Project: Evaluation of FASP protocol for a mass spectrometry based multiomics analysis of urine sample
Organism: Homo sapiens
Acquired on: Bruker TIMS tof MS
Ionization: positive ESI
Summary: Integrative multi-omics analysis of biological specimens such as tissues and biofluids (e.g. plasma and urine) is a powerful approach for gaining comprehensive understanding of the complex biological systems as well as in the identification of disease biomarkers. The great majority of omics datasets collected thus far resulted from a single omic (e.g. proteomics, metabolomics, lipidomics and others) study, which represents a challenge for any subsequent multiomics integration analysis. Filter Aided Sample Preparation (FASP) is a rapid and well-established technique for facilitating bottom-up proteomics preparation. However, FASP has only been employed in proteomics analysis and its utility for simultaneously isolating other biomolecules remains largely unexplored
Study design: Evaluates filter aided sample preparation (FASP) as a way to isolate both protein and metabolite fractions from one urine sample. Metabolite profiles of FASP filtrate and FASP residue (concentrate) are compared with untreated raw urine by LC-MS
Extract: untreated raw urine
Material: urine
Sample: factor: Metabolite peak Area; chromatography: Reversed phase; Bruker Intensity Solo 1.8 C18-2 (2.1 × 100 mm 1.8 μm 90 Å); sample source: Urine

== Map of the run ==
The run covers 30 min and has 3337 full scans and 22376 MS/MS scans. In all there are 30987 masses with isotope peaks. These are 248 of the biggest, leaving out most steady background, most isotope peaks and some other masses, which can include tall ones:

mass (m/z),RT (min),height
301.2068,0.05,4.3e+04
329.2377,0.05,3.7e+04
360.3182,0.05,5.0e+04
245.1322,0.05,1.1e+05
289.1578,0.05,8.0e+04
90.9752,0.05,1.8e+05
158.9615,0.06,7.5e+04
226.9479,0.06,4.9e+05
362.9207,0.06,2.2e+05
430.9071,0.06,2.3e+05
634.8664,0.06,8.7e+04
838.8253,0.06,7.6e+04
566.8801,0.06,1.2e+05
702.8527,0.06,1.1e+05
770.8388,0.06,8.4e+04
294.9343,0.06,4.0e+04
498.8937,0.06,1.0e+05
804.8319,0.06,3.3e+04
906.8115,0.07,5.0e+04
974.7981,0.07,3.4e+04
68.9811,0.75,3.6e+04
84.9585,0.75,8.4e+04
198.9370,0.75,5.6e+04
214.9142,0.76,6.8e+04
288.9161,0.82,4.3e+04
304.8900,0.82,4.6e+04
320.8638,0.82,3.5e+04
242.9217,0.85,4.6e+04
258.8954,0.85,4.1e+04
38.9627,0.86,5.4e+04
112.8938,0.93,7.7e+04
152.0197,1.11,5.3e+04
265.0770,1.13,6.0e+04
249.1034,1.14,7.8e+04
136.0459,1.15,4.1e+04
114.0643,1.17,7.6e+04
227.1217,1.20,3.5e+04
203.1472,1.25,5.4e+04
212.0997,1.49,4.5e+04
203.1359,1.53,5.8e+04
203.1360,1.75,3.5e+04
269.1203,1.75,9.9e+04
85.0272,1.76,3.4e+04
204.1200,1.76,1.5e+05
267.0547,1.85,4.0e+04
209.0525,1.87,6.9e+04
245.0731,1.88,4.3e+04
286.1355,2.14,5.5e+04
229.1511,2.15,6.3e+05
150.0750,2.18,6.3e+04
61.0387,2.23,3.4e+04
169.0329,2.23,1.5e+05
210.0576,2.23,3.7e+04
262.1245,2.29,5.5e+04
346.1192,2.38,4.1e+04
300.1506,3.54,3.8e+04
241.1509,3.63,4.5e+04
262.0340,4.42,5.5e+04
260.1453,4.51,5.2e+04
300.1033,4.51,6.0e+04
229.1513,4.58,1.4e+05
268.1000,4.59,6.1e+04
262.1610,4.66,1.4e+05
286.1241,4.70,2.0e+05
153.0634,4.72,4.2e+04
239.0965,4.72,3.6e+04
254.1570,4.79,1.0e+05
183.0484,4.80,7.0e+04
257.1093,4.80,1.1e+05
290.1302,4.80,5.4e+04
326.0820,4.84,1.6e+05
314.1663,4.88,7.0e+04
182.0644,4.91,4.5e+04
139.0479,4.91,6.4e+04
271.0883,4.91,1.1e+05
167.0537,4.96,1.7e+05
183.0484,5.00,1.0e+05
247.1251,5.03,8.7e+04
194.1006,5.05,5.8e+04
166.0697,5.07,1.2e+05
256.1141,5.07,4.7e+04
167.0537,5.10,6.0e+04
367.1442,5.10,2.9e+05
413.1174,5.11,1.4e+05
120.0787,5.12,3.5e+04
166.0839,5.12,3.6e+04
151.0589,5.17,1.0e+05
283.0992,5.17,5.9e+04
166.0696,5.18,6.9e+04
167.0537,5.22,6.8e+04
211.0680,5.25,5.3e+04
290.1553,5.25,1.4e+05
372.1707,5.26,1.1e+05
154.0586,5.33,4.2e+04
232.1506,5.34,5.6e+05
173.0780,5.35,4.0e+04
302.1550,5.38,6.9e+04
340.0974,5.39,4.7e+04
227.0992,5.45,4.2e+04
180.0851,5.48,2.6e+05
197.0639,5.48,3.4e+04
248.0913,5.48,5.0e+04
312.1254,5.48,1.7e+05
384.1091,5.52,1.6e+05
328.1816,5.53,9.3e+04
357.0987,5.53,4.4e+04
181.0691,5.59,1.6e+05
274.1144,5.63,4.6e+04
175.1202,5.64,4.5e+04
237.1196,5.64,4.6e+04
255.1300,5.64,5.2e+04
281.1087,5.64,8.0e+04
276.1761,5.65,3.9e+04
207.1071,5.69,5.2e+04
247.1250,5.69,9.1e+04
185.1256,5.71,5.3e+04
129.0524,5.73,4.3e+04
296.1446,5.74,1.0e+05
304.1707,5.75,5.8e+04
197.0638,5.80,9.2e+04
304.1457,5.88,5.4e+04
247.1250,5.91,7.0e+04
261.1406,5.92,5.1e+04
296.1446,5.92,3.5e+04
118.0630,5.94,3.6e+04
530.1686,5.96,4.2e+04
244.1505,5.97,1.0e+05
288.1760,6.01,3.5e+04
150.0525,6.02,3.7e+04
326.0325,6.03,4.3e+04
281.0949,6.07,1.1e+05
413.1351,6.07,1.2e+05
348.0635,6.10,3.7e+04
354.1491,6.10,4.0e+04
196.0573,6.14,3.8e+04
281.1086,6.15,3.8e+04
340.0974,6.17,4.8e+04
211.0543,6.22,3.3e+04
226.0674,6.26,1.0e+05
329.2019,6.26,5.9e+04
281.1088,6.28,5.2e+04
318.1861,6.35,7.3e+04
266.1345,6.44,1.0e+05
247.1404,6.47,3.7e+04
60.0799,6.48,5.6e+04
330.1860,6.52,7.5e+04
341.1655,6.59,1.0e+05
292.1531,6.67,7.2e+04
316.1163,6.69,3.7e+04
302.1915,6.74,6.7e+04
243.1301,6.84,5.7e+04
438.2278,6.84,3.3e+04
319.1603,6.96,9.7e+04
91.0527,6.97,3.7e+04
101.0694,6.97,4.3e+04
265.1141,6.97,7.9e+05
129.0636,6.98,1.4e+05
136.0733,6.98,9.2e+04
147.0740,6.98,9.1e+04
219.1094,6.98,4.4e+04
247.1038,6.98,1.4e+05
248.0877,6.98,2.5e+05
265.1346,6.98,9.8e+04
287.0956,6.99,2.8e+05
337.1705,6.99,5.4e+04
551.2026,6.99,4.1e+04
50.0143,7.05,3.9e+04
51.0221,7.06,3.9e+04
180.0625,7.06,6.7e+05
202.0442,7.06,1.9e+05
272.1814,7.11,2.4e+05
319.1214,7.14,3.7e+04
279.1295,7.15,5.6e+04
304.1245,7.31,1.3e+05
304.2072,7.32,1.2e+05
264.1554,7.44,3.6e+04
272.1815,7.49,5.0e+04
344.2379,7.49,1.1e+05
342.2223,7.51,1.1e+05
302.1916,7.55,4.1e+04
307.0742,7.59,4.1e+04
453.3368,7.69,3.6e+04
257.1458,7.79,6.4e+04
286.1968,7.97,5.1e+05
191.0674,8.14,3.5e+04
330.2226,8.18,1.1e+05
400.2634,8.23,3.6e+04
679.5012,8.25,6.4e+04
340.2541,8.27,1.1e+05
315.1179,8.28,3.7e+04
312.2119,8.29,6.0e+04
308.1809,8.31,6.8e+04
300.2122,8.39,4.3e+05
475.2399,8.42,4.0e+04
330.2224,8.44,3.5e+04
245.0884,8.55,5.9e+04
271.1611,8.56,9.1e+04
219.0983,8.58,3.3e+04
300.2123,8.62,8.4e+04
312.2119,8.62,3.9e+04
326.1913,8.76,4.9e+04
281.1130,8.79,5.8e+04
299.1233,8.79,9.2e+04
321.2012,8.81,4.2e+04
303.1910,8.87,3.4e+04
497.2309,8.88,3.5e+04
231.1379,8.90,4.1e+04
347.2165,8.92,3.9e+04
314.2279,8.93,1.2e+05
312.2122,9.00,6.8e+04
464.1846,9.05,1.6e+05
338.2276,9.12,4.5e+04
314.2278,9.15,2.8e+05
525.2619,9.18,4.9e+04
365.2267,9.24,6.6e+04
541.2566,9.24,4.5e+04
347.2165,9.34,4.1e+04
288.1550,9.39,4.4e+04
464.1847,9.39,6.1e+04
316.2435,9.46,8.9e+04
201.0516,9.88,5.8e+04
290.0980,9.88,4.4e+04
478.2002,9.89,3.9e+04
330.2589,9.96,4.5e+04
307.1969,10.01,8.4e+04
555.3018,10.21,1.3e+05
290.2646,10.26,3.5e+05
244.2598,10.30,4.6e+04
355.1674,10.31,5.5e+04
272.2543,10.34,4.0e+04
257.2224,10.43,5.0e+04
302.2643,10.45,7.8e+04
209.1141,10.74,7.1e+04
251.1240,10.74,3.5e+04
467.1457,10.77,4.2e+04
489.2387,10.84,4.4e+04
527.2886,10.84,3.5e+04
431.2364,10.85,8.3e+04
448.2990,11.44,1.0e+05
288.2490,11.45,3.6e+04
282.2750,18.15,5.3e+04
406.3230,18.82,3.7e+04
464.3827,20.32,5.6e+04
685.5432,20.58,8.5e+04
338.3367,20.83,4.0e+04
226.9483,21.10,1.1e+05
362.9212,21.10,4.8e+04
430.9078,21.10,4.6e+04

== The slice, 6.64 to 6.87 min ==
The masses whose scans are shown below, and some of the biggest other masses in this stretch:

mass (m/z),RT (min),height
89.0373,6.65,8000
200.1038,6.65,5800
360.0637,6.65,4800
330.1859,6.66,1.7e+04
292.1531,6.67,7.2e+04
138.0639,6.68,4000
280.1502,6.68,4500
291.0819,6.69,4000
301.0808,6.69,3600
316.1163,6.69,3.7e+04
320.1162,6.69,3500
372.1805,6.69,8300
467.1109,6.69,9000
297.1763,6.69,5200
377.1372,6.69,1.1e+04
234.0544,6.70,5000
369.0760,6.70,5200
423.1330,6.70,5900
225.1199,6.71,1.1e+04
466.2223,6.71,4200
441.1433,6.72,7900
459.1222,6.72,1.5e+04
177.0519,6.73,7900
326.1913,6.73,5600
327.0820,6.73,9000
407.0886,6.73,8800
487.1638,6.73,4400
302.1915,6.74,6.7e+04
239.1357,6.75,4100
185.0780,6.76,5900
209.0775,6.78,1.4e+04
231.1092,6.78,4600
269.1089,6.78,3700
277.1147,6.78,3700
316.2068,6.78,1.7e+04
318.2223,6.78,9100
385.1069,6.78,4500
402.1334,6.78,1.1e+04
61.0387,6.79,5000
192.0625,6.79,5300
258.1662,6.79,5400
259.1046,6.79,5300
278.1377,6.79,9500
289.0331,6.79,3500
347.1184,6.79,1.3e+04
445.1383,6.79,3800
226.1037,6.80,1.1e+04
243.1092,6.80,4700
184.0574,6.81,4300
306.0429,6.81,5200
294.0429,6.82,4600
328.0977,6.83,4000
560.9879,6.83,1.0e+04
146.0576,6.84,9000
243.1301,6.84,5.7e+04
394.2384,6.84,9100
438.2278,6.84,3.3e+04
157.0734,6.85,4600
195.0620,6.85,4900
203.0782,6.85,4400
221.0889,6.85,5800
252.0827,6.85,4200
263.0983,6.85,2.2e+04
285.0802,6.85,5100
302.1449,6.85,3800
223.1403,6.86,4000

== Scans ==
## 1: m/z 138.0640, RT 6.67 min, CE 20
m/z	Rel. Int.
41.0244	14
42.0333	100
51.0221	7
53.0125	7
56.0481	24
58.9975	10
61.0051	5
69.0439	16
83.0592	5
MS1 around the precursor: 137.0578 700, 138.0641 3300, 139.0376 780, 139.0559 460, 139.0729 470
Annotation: Ion C6H8N3O+, likely [M+H]+ of C6H7N3O; structure open. This scan alone may not settle the call.
Assigned peaks: 42.0333 = C2H4N+ (loss of C4H4N2O); 51.0221 = C4H3+ (loss of C2H5N3O); 53.0125 = C2HN2+ (loss of C4H7NO); 56.0481 = C3H6N+ (loss of C3H2N2O); 69.0439 = C3H5N2+ (loss of C3H3NO); 83.0592 = C4H7N2+ (loss of C2HNO)

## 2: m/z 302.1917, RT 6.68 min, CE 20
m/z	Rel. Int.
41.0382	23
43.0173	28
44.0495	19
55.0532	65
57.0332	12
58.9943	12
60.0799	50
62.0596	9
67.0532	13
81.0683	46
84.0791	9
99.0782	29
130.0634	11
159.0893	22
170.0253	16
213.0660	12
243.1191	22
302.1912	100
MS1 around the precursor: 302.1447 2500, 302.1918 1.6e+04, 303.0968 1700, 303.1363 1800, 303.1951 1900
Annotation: Ion C15H28NO5+, likely [M+H]+ of C15H27NO5; structure open.
Assigned peaks: 41.0382 = C3H5+; 43.0173 = C2H3O+; 44.0495 = C2H6N+; 55.0532 = C4H7+; 57.0332 = C3H5O+; 60.0799 = C3H10N+; 62.0596 = C2H8NO+; 67.0532 = C5H7+; 81.0683 = C6H9+; 84.0791 = C5H10N+; 99.0782 = C6H11O+; 130.0634 = C9H8N+; 243.1191 = C12H19O5+ (loss of C3H9N); 302.1912 = C15H28NO5+ (precursor)

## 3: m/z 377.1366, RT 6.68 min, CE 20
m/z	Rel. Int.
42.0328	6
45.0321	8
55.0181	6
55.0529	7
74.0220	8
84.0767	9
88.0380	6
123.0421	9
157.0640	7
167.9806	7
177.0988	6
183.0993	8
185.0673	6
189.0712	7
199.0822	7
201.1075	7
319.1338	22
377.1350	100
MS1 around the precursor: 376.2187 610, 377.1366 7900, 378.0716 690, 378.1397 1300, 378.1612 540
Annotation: Neutral losses: C6H8O6 to 201.1075. By mass alone: 88.0380 C3H6NO2+, 74.0220 C2H4NO2+, 55.0529 C4H7+, 55.0181 C3H3O+, 45.0321 C2H5O+, 42.0328 C2H4N+.

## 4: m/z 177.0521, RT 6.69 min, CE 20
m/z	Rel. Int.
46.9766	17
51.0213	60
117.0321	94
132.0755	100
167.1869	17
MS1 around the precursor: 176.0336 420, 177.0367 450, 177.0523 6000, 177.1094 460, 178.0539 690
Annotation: Best ion formula, uncertain: C10H9O3+. This scan alone may not settle the call.
Assigned peaks: 51.0213 = C4H3+; 117.0321 = C8H5O+ (loss of C2H4O2)

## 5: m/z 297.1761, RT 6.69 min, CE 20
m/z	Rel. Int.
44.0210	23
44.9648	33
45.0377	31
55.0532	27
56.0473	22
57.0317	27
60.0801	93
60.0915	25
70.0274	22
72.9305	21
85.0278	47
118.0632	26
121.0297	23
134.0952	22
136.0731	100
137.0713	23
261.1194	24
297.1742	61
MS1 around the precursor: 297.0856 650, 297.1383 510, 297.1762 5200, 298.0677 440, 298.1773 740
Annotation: By mass alone: 70.0274 C3H4NO+, 60.0801 C3H10N+, 57.0317 C3H5O+, 56.0473 C3H6N+, 55.0532 C4H7+. Tentative formulas, best first: C15H25N2O4+ 0.23.

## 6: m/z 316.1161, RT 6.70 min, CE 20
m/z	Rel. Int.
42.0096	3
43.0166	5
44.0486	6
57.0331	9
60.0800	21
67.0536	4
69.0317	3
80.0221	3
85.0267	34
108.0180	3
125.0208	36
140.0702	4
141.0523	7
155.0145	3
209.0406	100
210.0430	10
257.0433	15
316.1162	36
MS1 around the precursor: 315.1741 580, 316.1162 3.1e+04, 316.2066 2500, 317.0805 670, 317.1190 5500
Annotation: Best ion formula, uncertain: C14H22NO5S+.

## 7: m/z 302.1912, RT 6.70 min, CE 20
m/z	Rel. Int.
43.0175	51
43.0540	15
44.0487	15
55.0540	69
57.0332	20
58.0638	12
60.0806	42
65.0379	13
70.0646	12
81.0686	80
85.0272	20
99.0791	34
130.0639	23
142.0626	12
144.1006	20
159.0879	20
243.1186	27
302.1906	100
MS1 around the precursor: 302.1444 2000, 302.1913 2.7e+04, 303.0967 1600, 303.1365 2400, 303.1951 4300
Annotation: Neutral losses: C3H9N to 243.1186. By mass alone: 70.0646 C4H8N+, 60.0806 C3H10N+, 58.0638 C3H8N+, 57.0332 C3H5O+, 55.0540 C4H7+, 44.0487 C2H6N+, 43.0540 C3H7+, 43.0175 C2H3O+. Tentative formulas, best first: C15H28NO5+ 0.38.

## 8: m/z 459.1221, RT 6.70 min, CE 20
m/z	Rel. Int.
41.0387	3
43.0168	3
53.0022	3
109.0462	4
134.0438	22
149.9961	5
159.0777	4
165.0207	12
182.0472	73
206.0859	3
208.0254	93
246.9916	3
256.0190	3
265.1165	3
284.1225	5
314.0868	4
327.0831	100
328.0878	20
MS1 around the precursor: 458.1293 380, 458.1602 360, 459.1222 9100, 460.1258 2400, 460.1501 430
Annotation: Likely CSc1nc(NC(=O)NC(C(=O)O)C(C)O)c2ncn(C3OC(CO)C(O)C3O)c2n1 (C16H22N6O8S, [M+H]+). Class: Purine nucleosides.
Assigned peaks: 284.1225 = C12H18N3O5+
Candidates for C16H22N6O8S [M+H]+, with the chance of each: CSc1nc(NC(=O)NC(C(=O)O)C(C)O)c2ncn(C3OC(CO)C(O)C3O)c2n1 (71%); other (29%)

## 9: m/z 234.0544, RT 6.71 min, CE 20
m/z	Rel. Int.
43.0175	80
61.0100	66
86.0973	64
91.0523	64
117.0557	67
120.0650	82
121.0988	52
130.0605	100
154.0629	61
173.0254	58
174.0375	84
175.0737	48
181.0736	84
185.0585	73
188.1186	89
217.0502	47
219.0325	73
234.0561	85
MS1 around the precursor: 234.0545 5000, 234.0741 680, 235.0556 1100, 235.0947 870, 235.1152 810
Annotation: By mass alone: 86.0973 C5H12N+, 43.0175 C2H3O+.

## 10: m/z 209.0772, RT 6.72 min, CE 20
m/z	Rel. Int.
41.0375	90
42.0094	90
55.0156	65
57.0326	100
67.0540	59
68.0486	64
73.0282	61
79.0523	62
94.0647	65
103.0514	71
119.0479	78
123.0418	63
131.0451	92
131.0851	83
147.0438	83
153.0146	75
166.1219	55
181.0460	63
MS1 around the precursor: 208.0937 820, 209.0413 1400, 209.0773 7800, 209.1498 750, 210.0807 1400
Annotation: Ion formula C11H13O4+; adduct and structure open. This scan alone may not settle the call.
Assigned peaks: 41.0375 = C3H5+; 57.0326 = C3H5O+; 67.0540 = C5H7+; 73.0282 = C3H5O2+; 79.0523 = C6H7+; 119.0479 = C8H7O+ (loss of C3H6O3); 123.0418 = C7H7O2+ (loss of C4H6O2); 131.0851 = C10H11+ (loss of CH2O4); 147.0438 = C9H7O2+ (loss of C2H6O2)

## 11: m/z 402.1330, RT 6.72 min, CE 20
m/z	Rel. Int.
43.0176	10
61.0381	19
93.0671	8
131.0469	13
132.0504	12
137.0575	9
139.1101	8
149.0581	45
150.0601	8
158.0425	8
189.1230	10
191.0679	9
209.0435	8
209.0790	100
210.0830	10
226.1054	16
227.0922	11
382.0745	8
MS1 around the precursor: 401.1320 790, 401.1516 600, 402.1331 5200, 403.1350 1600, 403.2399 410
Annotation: Best ion formula, uncertain: C17H24NO10+. This scan alone may not settle the call.
Assigned peaks: 43.0176 = C2H3O+; 131.0469 = C9H7O+; 137.0575 = C8H9O2+; 139.1101 = C9H15O+; 149.0581 = C9H9O2+; 158.0425 = C6H8NO4+; 191.0679 = C11H11O3+; 209.0435 = C10H9O5+; 209.0790 = C11H13O4+; 226.1054 = C11H16NO4+; 227.0922 = C11H15O5+

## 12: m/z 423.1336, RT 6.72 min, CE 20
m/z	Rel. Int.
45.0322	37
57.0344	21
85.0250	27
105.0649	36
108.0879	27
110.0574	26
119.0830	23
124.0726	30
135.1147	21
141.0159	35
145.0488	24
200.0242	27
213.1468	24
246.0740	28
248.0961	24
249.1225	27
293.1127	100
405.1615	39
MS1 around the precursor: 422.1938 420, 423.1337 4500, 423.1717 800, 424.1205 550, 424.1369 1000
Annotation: Best ion formula, uncertain: C19H23N2O9+. Another ion of the same compound would help confirm this.
Assigned peaks: 45.0322 = C2H5O+; 57.0344 = C3H5O+; 105.0649 = C3H9N2O2+; 119.0830 = C9H11+; 135.1147 = C10H15+; 141.0159 = C6H5O4+; 145.0488 = C6H9O4+; 246.0740 = C13H12NO4+; 249.1225 = C13H17N2O3+; 293.1127 = C14H17N2O5+

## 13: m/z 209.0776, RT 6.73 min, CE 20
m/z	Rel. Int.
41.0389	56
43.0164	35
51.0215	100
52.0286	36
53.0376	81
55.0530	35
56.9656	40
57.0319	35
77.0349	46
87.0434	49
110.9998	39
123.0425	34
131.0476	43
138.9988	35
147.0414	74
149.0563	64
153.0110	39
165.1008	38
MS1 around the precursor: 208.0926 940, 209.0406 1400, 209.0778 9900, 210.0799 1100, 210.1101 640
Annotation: Elutes with scan 11, whose fragments include this mass, so it may be a piece broken off in the ion source. Without that clue: Neutral losses: C2H4O2 to 149.0563, C5H8O4 to 77.0349. By mass alone: 87.0434 C4H7O2+, 57.0319 C3H5O+, 55.0530 C4H7+, 43.0164 C2H3O+, 41.0389 C3H5+.

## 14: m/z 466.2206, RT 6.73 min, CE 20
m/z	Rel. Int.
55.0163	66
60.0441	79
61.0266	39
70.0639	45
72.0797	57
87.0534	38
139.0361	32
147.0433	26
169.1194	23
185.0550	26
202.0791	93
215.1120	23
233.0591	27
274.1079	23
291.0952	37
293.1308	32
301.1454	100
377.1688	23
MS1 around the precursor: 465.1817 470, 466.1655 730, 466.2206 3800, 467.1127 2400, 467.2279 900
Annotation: By mass alone: 87.0534 C3H7N2O+, 72.0797 C4H10N+, 70.0639 C4H8N+, 61.0266 C2H5O2+, 60.0441 C2H6NO+, 55.0163 C3H3O+.

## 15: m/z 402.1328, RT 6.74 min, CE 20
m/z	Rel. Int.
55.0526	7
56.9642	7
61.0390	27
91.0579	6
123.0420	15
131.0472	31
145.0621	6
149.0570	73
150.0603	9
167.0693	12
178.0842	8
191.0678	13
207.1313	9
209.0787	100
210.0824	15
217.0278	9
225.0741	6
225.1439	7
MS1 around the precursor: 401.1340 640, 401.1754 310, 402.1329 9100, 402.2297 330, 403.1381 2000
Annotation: Best ion formula, uncertain: C17H24NO10+. This scan alone may not settle the call.
Assigned peaks: 55.0526 = C4H7+; 123.0420 = C7H7O2+; 131.0472 = C9H7O+; 149.0570 = C9H9O2+; 167.0693 = C9H11O3+; 178.0842 = C10H12NO2+; 191.0678 = C11H11O3+; 209.0787 = C11H13O4+; 225.0741 = C11H13O5+

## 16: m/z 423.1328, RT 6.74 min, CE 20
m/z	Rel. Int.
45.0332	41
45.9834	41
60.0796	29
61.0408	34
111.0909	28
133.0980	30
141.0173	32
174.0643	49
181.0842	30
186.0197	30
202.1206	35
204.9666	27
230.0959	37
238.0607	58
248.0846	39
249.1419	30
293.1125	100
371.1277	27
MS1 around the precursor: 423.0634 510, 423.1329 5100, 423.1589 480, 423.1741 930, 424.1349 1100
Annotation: By mass alone: 60.0796 C3H10N+, 45.0332 C2H5O+.

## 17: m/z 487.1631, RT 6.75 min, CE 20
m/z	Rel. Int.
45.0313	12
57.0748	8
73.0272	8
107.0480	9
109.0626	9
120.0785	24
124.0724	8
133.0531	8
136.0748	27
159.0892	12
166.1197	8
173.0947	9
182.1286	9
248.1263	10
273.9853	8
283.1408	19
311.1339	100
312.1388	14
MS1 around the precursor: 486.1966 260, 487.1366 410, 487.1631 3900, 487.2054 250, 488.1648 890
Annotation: Neutral losses: C6H8O6 to 311.1339. By mass alone: 73.0272 C3H5O2+. Tentative formulas, best first: C19H27N4O11+ 0.08.

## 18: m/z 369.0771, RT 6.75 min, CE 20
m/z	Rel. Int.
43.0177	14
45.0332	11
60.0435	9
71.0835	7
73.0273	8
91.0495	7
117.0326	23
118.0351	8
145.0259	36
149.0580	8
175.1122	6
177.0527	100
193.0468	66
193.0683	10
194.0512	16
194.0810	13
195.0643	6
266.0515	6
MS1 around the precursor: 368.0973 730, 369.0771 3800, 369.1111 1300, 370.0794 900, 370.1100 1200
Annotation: Neutral losses: C6H8O6 to 193.0468. By mass alone: 73.0273 C3H5O2+, 71.0835 C5H11+, 60.0435 C2H6NO+, 45.0332 C2H5O+, 43.0177 C2H3O+.

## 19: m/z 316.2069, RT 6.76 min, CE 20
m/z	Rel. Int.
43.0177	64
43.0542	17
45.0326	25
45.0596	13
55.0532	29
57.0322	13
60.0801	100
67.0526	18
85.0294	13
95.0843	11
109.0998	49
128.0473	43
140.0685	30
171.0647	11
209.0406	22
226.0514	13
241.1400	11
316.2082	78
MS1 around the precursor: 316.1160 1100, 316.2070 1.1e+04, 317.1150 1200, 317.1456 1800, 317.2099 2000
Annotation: Best ion formula, uncertain: C16H30NO5+. This scan alone may not settle the call.
Assigned peaks: 43.0177 = C2H3O+; 43.0542 = C3H7+; 45.0326 = C2H5O+; 55.0532 = C4H7+; 57.0322 = C3H5O+; 60.0801 = C3H10N+; 67.0526 = C5H7+; 85.0294 = C4H5O2+; 95.0843 = C7H11+; 109.0998 = C8H13+; 128.0473 = C9H6N+; 140.0685 = C7H10NO2+; 171.0647 = C8H11O4+; 241.1400 = C13H21O4+ (loss of C3H9NO); 316.2082 = C16H30NO5+ (precursor)

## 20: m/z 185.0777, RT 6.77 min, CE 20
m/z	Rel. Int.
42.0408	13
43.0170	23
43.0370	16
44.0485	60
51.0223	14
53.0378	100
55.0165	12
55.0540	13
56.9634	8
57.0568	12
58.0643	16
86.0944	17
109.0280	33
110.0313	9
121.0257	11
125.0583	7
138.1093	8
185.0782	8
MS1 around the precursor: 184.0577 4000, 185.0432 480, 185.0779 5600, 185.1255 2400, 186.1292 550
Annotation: Neutral losses: C5H8O4 to 53.0378. By mass alone: 55.0540 C4H7+, 55.0165 C3H3O+, 44.0485 C2H6N+, 43.0170 C2H3O+.

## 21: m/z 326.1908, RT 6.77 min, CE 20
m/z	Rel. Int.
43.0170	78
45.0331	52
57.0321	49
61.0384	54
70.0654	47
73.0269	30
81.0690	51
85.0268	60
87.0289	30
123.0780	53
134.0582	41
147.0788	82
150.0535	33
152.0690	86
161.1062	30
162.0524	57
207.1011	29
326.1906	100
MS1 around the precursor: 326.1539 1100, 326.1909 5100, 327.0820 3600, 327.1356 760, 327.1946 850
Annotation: By mass alone: 73.0269 C3H5O2+, 70.0654 C4H8N+, 57.0321 C3H5O+, 45.0331 C2H5O+, 43.0170 C2H3O+.

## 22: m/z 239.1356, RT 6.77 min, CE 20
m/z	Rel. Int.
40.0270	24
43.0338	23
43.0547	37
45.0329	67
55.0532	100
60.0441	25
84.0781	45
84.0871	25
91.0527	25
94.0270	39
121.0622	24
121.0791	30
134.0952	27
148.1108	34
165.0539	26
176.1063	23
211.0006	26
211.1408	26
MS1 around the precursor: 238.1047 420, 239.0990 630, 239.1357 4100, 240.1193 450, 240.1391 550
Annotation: Neutral losses: CO to 211.1408. By mass alone: 60.0441 C2H6NO+, 55.0532 C4H7+, 45.0329 C2H5O+, 43.0547 C3H7+.

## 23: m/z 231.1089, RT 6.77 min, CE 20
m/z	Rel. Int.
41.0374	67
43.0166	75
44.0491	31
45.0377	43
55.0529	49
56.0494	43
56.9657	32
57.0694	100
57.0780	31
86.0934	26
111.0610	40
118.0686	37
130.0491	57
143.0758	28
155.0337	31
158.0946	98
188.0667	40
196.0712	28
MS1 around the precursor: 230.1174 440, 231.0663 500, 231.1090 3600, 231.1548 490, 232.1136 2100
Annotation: Neutral losses: H2O + NH3 to 196.0712. By mass alone: 57.0694 C4H9+, 56.0494 C3H6N+, 55.0529 C4H7+, 44.0491 C2H6N+, 43.0166 C2H3O+, 41.0374 C3H5+.

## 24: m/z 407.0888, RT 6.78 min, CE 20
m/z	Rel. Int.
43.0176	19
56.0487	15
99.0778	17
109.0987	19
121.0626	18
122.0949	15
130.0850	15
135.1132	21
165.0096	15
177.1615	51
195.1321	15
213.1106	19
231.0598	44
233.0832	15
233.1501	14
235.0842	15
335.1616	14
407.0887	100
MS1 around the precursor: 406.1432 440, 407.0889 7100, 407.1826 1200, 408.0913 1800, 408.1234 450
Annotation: Best ion formula, uncertain: C17H20NaO10+. Another ion of the same compound would help confirm this.

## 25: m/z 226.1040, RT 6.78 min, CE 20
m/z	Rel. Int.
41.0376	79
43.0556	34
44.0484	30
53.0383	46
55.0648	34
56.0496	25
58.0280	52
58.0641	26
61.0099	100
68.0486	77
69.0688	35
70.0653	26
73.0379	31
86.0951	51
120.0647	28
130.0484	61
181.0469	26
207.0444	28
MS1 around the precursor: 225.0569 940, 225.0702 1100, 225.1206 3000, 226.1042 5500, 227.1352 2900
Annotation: Comes out with scan 11, whose fragments include this mass, so it may be a piece broken off in the ion source. Going by this scan only: Ion C11H16NO4+, likely [M+H]+ of C11H15NO4; structure open. This scan alone may not settle the call.
Assigned peaks: 41.0376 = C3H5+; 43.0556 = C3H7+; 44.0484 = C2H6N+; 53.0383 = C4H5+; 56.0496 = C3H6N+; 58.0280 = C2H4NO+; 58.0641 = C3H8N+; 68.0486 = C4H6N+; 69.0688 = C5H9+; 70.0653 = C4H8N+; 86.0951 = C5H12N+; 120.0647 = C4H10NO3+; 130.0484 = C5H8NO3+ (loss of C6H8O); 181.0469 = C9H9O4+ (loss of C2H7N)
Candidates for C11H15NO4 [M+H]+, with the chance of each: CC(C)(C)C1OC(=O)C2(C=O)CCC(=O)N12 (23%); CC=CC=CC(=O)N1CC(O)CC1C(=O)O (6%); other (71%)

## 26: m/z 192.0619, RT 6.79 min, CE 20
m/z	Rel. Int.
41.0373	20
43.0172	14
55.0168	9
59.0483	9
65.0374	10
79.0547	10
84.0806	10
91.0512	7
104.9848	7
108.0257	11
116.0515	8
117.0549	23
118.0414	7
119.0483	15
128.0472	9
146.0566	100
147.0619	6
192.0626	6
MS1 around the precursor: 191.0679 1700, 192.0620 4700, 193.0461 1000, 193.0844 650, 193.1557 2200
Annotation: Best ion formula, uncertain: C10H10NO3+. This scan alone may not settle the call.

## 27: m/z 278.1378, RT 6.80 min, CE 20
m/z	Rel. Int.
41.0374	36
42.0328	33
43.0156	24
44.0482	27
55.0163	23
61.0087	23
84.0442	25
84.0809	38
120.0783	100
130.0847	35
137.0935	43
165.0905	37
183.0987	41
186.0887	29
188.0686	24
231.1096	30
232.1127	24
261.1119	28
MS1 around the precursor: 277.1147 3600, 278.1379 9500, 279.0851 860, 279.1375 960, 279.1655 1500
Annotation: Neutral losses: NH3 to 261.1119. By mass alone: 84.0809 C5H10N+, 55.0163 C3H3O+, 44.0482 C2H6N+, 42.0328 C2H4N+, 41.0374 C3H5+.

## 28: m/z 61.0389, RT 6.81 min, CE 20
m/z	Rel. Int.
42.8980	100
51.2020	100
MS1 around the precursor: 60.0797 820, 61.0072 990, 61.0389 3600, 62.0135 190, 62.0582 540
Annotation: Ion formula CH5N2O+; adduct and structure open. This scan alone may not settle the call.

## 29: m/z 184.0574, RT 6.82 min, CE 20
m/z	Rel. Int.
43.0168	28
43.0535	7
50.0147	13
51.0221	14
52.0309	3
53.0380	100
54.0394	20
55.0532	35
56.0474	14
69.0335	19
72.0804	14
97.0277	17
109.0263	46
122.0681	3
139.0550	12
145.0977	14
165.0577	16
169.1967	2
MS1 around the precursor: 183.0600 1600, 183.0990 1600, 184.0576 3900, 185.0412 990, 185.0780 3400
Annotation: Best ion formula, uncertain: C8H10NO4+. This scan alone may not settle the call.
Assigned peaks: 43.0168 = C2H3O+; 43.0535 = C3H7+; 51.0221 = C4H3+; 53.0380 = C4H5+; 55.0532 = C4H7+; 56.0474 = C3H6N+; 69.0335 = C4H5O+; 97.0277 = C5H5O2+ (loss of C3H5NO2); 109.0263 = C6H5O2+ (loss of C2H5NO2)
Candidates for C8H9NO4 [M+H]+, with the chance of each: 2-[(5-methylfuran-2-carbonyl)amino]acetic acid, Cc1ccc(C(=O)NCC(=O)O)o1 (12%); 2-[(2-methylfuran-3-carbonyl)amino]acetic acid, Cc1occc1C(=O)NCC(=O)O (6%); other (82%)

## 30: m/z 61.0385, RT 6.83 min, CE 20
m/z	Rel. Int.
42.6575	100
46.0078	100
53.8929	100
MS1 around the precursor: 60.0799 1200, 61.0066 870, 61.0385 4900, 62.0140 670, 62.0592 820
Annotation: Ion formula CH5N2O+; adduct and structure open. This scan alone may not settle the call. Much of the strong signal is not assigned to this ion.

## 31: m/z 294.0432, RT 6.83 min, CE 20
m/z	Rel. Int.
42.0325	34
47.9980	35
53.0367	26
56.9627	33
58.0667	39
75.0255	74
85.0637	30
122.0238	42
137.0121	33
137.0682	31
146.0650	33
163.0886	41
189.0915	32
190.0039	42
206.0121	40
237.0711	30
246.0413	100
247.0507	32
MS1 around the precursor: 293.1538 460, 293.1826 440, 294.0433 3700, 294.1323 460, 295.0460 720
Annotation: Neutral losses: CH4S to 246.0413. By mass alone: 58.0667 C3H8N+, 42.0325 C2H4N+.

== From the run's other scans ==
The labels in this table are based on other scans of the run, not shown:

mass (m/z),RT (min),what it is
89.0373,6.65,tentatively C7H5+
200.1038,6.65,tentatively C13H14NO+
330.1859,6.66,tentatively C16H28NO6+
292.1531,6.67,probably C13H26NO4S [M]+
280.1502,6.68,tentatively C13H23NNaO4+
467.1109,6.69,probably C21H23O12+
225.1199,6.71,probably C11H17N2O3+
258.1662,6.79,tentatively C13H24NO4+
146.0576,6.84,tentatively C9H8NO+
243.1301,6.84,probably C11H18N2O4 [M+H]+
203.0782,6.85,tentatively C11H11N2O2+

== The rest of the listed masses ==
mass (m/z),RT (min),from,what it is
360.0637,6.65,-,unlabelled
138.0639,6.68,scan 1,probably C6H7N3O [M+H]+
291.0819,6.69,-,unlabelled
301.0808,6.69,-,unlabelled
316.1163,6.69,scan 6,tentatively C14H22NO5S+
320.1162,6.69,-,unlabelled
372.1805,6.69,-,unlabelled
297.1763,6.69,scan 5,unlabelled
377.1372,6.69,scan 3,unlabelled
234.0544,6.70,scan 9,unlabelled
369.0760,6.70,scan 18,unlabelled
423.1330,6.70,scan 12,tentatively C19H23N2O9+
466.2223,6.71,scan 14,unlabelled
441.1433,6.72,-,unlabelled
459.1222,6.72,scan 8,"likely CSc1nc(NC(=O)NC(C(=O)O)C(C)O)c2ncn(C3OC(CO)C(O)C3O)c2n1, C16H22N6O8S [M+H]+"
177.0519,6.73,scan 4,tentatively C10H9O3+
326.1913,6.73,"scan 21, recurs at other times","unlabelled (perhaps background, or a peak's tail)"
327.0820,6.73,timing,probably an in-source fragment of the molecule that gives 459.1222 (C16H22N6O8S)
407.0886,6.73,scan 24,tentatively C17H20NaO10+
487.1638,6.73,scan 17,unlabelled
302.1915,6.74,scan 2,probably C15H27NO5 [M+H]+
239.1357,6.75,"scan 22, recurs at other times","unlabelled (perhaps background, or a peak's tail)"
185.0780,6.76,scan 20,unlabelled
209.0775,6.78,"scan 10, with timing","C11H13O4+, probably an in-source fragment of the molecule that gives 402.1334 (tentatively C17H24NO10+)"
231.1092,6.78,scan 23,unlabelled
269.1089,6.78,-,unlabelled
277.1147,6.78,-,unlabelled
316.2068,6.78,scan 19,tentatively C16H30NO5+
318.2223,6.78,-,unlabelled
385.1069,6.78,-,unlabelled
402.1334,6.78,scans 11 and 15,tentatively C17H24NO10+
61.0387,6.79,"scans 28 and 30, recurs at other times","probably CH5N2O+ (perhaps background, or a peak's tail)"
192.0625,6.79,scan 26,tentatively C10H10NO3+
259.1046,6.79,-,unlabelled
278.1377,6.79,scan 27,unlabelled
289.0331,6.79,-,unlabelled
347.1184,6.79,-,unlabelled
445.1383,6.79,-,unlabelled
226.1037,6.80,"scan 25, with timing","C11H16NO4+, probably an in-source fragment of the molecule that gives 402.1334 (tentatively C17H24NO10+)"
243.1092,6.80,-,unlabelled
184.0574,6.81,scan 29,tentatively C8H10NO4+
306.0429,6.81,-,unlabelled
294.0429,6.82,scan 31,unlabelled
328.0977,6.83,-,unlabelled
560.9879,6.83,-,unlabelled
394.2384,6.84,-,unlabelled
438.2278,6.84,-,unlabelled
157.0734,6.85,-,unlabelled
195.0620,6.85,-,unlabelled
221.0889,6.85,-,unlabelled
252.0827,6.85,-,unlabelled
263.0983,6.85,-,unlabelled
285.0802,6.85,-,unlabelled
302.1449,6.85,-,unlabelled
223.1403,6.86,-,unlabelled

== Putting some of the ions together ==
- At 6.72 min, 2 masses probably come from one molecule, likely CSc1nc(NC(=O)NC(C(=O)O)C(C)O)c2ncn(C3OC(CO)C(O)C3O)c2n1 (C16H22N6O8S): 459.1222 [M+H]+ and 327.0820 fragment.